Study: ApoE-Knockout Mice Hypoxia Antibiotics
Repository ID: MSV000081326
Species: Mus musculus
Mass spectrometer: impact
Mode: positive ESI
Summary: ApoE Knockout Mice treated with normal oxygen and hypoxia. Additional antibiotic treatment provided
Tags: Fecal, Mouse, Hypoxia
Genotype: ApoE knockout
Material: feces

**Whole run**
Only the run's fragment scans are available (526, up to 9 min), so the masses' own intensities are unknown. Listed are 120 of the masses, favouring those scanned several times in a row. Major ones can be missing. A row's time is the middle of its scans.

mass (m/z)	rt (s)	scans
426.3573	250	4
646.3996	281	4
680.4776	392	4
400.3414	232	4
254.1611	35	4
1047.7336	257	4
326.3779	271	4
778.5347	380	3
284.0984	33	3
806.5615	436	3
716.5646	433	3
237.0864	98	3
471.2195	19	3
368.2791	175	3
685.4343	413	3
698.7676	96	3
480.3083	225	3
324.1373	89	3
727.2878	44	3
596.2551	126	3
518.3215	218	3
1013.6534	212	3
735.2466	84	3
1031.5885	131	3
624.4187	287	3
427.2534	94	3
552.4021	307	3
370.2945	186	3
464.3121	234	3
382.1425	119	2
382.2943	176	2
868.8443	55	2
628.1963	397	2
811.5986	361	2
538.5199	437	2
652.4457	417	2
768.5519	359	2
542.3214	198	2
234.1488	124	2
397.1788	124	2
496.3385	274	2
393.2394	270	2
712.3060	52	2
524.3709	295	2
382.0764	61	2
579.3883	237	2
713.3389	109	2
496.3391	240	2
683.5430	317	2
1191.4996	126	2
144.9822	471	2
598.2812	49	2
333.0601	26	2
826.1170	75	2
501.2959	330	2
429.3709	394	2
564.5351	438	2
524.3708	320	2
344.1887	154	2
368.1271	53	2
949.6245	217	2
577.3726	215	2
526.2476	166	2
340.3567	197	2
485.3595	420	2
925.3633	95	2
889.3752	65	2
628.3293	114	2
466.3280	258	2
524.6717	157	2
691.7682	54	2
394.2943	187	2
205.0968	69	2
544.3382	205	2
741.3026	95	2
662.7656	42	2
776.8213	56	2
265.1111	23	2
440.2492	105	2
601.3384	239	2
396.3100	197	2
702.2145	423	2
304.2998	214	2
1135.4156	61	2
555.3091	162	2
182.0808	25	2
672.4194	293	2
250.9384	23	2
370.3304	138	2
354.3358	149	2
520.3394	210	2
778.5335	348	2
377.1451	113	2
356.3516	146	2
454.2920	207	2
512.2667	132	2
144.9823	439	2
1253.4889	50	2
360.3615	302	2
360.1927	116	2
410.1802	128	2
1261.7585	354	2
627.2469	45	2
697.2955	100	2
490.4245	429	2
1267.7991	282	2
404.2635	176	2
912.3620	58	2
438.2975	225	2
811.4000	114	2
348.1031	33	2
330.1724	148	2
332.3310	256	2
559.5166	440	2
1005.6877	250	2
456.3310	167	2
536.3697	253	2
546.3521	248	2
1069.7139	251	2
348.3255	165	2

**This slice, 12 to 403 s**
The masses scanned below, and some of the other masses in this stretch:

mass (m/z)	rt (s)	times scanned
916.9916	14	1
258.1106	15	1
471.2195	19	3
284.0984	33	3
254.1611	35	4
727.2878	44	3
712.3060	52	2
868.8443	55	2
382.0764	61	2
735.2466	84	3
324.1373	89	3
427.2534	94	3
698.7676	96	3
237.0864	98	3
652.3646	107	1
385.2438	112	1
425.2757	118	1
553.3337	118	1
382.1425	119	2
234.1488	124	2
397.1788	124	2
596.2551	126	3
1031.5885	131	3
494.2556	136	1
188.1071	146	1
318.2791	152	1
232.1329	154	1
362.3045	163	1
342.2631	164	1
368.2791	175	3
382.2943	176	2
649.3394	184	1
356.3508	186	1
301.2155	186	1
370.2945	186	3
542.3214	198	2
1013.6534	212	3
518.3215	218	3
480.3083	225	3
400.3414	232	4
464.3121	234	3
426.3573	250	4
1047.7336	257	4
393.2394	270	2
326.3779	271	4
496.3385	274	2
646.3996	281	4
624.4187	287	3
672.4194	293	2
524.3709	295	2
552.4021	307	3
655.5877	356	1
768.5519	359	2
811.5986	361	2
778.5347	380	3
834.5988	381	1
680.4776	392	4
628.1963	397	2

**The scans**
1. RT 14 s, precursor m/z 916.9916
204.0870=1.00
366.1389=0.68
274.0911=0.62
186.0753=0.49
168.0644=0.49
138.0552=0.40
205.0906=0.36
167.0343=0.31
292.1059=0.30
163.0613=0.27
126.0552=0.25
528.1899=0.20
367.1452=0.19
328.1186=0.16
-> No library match. Formula: undetermined. Small ions: 138.0552 C7H8NO2+, 126.0552 C6H8NO2+.

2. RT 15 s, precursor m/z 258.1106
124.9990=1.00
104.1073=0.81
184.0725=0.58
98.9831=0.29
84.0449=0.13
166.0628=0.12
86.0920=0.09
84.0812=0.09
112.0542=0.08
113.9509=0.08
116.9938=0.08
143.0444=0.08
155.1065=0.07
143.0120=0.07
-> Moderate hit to Glycero-3-phosphocholine, C[N+](C)(C)CCOP(=O)([O-])OCC(O)CO; C8H20NO6P as [M+H]+. The formula is firmer than the structure. Alternative with the same formula: LPE O-3:0 (CCCOCC(O)COP(=O)(O)OCCN).
Fragment ions:
184.0725 = C5H15NO4P+
166.0628 = C5H13NO3P+
124.9990 = C2H6O4P+
104.1073 = C5H14NO+
98.9831 = H4O4P+

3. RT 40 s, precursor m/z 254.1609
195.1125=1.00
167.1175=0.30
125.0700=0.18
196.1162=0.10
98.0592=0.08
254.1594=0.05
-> The ion is C11H20N5O2+. Likely class: Carboxylic acids and derivatives.
Fragment ions:
254.1594 = C11H20N5O2+ precursor
195.1125 = C10H15N2O2+
167.1175 = C9H15N2O+
125.0700 = C6H9N2O+
98.0592 = C5H8NO+

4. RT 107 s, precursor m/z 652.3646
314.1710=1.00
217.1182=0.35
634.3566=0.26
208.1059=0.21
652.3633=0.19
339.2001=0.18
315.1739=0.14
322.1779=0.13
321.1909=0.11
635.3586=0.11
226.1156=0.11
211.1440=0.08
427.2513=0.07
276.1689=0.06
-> C30H50N7O9+; most likely C30H49N7O9 as [M+H]+. No structure assigned.
Ranked candidates for C30H49N7O9 [M+H]+:
0.16 CC(C)CC(NC(=O)C1CCCN1C(=O)C(N)CCC(N)=O)C(=O)N1CCCC1C(=O)N1CCCC1C(=O)NC(C(=O)O)C(C)O (in silico)
0.84 none of these
Fragment ions:
652.3633 = C30H50N7O9+ precursor
634.3566 = C30H48N7O8+
276.1689 = C15H22N3O2+
211.1440 = C11H19N2O2+

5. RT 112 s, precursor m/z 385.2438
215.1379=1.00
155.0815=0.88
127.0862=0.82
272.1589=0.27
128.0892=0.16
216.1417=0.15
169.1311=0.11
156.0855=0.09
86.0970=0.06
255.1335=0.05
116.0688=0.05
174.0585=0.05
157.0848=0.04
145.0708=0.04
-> C18H33N4O5+; most likely C18H32N4O5 as [M+H]+. No structure assigned.
Ranked candidates for C18H32N4O5 [M+H]+:
0.11 CCC(C)C(N)C(=O)NCC(=O)N1CCCC1C(=O)NC(C(=O)O)C(C)C (in silico)
0.11 CC(C)CC(N)C(=O)NCC(=O)N1CCCC1C(=O)NC(C(=O)O)C(C)C (in silico)
0.78 none of these
Fragment ions:
272.1589 = C12H22N3O4+
255.1335 = C12H19N2O4+
215.1379 = C10H19N2O3+
155.0815 = C7H11N2O2+
145.0708 = C4H9N4O2+
127.0862 = C6H11N2O+
86.0970 = C5H12N+

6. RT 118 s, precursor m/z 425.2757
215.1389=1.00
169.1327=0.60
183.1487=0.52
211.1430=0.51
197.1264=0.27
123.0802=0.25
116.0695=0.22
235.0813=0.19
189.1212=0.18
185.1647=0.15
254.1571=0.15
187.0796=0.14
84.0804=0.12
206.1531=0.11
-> C21H37N4O5+; most likely C21H36N4O5 as [M+H]+. No structure assigned.
Ranked candidates for C21H36N4O5 [M+H]+:
0.07 CCC(C)C(N)C(=O)N1CCCC1C(=O)NC(C(=O)N1CCCC1C(=O)O)C(C)C (in silico)
0.06 CC(C)CC(N)C(=O)N1CCCC1C(=O)NC(C(=O)N1CCCC1C(=O)O)C(C)C (in silico)
0.87 none of these
Fragment ions:
215.1389 = C10H19N2O3+
211.1430 = C11H19N2O2+
206.1531 = C13H20NO+
197.1264 = C10H17N2O2+
185.1647 = C10H21N2O+
183.1487 = C10H19N2O+
169.1327 = C9H17N2O+
123.0802 = C8H11O+
116.0695 = C5H10NO2+
84.0804 = C5H10N+

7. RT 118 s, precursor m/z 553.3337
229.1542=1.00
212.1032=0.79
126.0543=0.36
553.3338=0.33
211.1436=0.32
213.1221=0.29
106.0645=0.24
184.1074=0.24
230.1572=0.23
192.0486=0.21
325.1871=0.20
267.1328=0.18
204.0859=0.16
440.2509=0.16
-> C26H45N6O7+; most likely C26H44N6O7 as [M+H]+. No structure assigned.
Fragment ions:
553.3338 = C26H45N6O7+ precursor
229.1542 = C11H21N2O3+
213.1221 = C10H17N2O3+
211.1436 = C11H19N2O2+
192.0486 = C6H10NO6+
184.1074 = C8H14N3O2+
126.0543 = C6H8NO2+
106.0645 = C7H8N+

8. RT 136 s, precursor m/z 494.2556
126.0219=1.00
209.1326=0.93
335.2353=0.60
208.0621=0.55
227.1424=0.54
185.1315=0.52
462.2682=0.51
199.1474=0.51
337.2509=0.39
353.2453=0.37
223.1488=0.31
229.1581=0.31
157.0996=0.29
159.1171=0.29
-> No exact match. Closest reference: Taurocholic acid, CC(CCC(=O)NCCS(=O)(=O)O)C1CCC2C3C(O)CC4CC(O)CCC4(C)C3CC(O)C12C ([M+H-2H2O]+ 480.2778), shifted by +13.9793 (+O -H2). That gives C26H40NO6S+. The link is tentative.
Fragment ions:
337.2509 = C24H33O+
229.1581 = C16H21O+
227.1424 = C16H19O+
209.1326 = C16H17+
208.0621 = C7H14NO4S+
199.1474 = C15H19+
185.1315 = C14H17+
159.1171 = C12H15+
157.0996 = C12H13+
126.0219 = C2H8NO3S+

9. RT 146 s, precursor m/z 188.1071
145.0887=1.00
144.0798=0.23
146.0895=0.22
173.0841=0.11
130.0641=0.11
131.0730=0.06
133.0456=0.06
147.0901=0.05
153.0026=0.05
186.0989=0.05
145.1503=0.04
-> C12H14NO+; most likely C12H13NO as [M+H]+. No structure assigned.
Fragment ions:
145.0887 = C10H11N+•
144.0798 = C10H10N+
130.0641 = C9H8N+

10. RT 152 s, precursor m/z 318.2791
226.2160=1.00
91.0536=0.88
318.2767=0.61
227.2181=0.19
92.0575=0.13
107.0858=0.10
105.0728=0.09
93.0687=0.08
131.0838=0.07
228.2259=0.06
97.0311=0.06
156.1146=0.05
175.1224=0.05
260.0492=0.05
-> The ion is C21H36NO+.
Fragment ions:
318.2767 = C21H36NO+ precursor
226.2160 = C14H28NO+
107.0858 = C8H11+
93.0687 = C7H9+
91.0536 = C7H7+

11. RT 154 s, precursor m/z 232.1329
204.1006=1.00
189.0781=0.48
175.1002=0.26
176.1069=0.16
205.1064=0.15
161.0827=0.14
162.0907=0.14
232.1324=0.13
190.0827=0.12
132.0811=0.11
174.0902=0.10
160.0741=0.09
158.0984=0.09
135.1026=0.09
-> The ion is C14H18NO2+.
Ranked candidates for C14H17NO2 [M+H]+:
0.16 6-ethoxy-2,2,4-trimethylquinolin-8-one, CCOC1=CC(=O)C2=NC(C)(C)C=C(C)C2=C1
0.84 none of these
Fragment ions:
232.1324 = C14H18NO2+ precursor
204.1006 = C12H14NO2+
189.0781 = C11H11NO2+•
176.1069 = C11H14NO+
174.0902 = C11H12NO+
162.0907 = C10H12NO+
161.0827 = C10H11NO+•
160.0741 = C10H10NO+
132.0811 = C9H10N+

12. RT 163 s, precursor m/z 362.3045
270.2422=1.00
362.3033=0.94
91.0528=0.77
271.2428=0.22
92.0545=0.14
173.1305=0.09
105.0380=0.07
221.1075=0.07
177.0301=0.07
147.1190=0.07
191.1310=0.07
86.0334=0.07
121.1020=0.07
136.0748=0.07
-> The ion is C23H40NO2+.
Fragment ions:
362.3033 = C23H40NO2+ precursor
270.2422 = C16H32NO2+
136.0748 = C8H10NO+
91.0528 = C7H7+

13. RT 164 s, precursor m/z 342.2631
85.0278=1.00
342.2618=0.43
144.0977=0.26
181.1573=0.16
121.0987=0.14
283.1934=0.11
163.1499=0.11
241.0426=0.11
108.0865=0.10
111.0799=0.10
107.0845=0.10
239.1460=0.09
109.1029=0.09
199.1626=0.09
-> The ion is C19H36NO4+.
Fragment ions:
342.2618 = C19H36NO4+ precursor
181.1573 = C12H21O+
111.0799 = C7H11O+
107.0845 = C8H11+
85.0278 = C4H5O2+

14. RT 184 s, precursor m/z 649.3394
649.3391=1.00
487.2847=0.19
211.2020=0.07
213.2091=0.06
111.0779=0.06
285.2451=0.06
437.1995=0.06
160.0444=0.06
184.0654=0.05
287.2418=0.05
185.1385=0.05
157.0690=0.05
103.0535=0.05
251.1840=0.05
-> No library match. Formula: undetermined. Mass differences fit C6H10O5 to 487.2847. Small ions: 103.0535 C8H7+.

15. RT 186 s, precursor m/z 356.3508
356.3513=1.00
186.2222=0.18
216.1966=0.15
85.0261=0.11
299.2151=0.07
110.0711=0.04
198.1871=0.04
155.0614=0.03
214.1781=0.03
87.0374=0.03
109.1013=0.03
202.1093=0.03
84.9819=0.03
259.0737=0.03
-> Ion formula probably C22H46NO2+. A better scan would help confirm this.

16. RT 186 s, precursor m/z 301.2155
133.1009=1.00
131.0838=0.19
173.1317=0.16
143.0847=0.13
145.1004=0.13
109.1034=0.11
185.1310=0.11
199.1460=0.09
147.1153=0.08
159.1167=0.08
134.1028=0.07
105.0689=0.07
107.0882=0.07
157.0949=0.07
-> The ion is C20H29O2+.
Fragment ions:
185.1310 = C14H17+
173.1317 = C13H17+
159.1167 = C12H15+
147.1153 = C11H15+
145.1004 = C11H13+
143.0847 = C11H11+
133.1009 = C10H13+
105.0689 = C8H9+

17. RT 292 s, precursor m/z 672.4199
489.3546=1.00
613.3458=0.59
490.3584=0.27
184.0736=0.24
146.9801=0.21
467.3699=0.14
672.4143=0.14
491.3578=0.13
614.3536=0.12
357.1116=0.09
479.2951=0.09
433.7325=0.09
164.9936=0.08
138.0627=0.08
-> [M+Na]+ of PC 25:1;O, C33H64NO9P.
Fragment ions:
672.4143 = C33H64NNaO9P+ precursor
613.3458 = C30H55NaO9P+
146.9801 = C3HNO6+•

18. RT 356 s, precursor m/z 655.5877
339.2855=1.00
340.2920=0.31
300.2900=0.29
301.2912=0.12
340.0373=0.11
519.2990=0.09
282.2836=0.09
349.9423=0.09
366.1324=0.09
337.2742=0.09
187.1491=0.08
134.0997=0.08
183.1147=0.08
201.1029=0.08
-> Ion formula probably C38H80NaO6+. A better scan would help confirm this.
Fragment ions:
339.2855 = C19H40NaO3+

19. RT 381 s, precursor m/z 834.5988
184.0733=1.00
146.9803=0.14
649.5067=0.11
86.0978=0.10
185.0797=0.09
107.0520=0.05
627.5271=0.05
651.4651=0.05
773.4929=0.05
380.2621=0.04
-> C48H85NO8P+; most likely C48H84NO8P as [M+H]+. No structure assigned.
Fragment ions:
649.5067 = C42H67NO4+•
184.0733 = C5H15NO4P+

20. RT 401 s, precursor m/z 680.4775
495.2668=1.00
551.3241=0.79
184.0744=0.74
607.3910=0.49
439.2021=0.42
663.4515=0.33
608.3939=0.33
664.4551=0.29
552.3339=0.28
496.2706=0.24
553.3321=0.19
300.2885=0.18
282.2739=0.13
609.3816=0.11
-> The ion is C42H67NO4P+.
Fragment ions:
664.4551 = C42H65O4P+•
663.4515 = C42H64O4P+
608.3939 = C38H57O4P+•
607.3910 = C38H56O4P+
553.3321 = C33H48NO4P+•
552.3339 = C34H49O4P+•
551.3241 = C34H48O4P+
495.2668 = C30H40O4P+
439.2021 = C26H32O4P+

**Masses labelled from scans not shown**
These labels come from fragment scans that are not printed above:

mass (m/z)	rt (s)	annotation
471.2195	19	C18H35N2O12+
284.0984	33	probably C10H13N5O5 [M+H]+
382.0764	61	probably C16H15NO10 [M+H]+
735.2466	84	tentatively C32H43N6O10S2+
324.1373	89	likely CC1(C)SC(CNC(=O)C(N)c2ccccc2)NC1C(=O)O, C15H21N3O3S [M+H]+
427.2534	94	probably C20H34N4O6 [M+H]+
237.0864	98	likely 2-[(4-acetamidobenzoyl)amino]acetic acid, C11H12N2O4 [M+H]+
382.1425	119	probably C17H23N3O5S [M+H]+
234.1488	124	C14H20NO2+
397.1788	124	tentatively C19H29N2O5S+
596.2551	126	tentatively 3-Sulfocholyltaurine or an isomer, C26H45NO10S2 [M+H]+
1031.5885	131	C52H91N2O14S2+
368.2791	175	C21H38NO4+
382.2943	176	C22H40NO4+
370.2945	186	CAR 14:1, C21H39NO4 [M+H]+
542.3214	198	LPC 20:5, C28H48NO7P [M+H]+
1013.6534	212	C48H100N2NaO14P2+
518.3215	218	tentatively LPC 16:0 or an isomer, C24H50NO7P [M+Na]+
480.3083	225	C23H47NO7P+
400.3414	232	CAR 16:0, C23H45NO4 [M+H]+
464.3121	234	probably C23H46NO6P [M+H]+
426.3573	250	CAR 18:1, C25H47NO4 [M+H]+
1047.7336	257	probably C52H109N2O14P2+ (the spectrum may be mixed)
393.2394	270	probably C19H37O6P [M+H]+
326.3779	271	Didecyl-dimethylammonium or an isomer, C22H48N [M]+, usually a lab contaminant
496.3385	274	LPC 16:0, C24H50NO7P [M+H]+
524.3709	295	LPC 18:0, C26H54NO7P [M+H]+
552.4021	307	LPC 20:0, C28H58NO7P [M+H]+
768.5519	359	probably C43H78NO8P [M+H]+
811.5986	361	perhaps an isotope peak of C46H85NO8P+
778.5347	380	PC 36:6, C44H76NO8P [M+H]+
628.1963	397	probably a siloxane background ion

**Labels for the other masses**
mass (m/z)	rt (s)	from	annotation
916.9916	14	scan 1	unknown
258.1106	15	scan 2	tentatively Glycero-3-phosphocholine or an isomer, C8H20NO6P [M+H]+
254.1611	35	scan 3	C11H20N5O2+
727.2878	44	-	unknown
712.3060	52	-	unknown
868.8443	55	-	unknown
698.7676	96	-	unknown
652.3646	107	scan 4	probably C30H49N7O9 [M+H]+
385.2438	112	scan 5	probably C18H32N4O5 [M+H]+
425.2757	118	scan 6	probably C21H36N4O5 [M+H]+
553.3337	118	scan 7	probably C26H44N6O7 [M+H]+
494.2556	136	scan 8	C26H40NO6S+
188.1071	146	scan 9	probably C12H13NO [M+H]+
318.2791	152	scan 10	C21H36NO+
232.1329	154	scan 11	C14H18NO2+
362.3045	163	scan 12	C23H40NO2+
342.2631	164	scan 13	C19H36NO4+
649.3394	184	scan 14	unknown
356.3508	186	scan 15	tentatively C22H46NO2+
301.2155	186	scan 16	C20H29O2+
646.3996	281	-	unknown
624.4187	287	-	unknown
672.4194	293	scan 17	PC 25:1;O, C33H64NO9P [M+Na]+
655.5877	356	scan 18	tentatively C38H80NaO6+
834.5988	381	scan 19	probably C48H84NO8P [M+H]+
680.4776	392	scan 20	C42H67NO4P+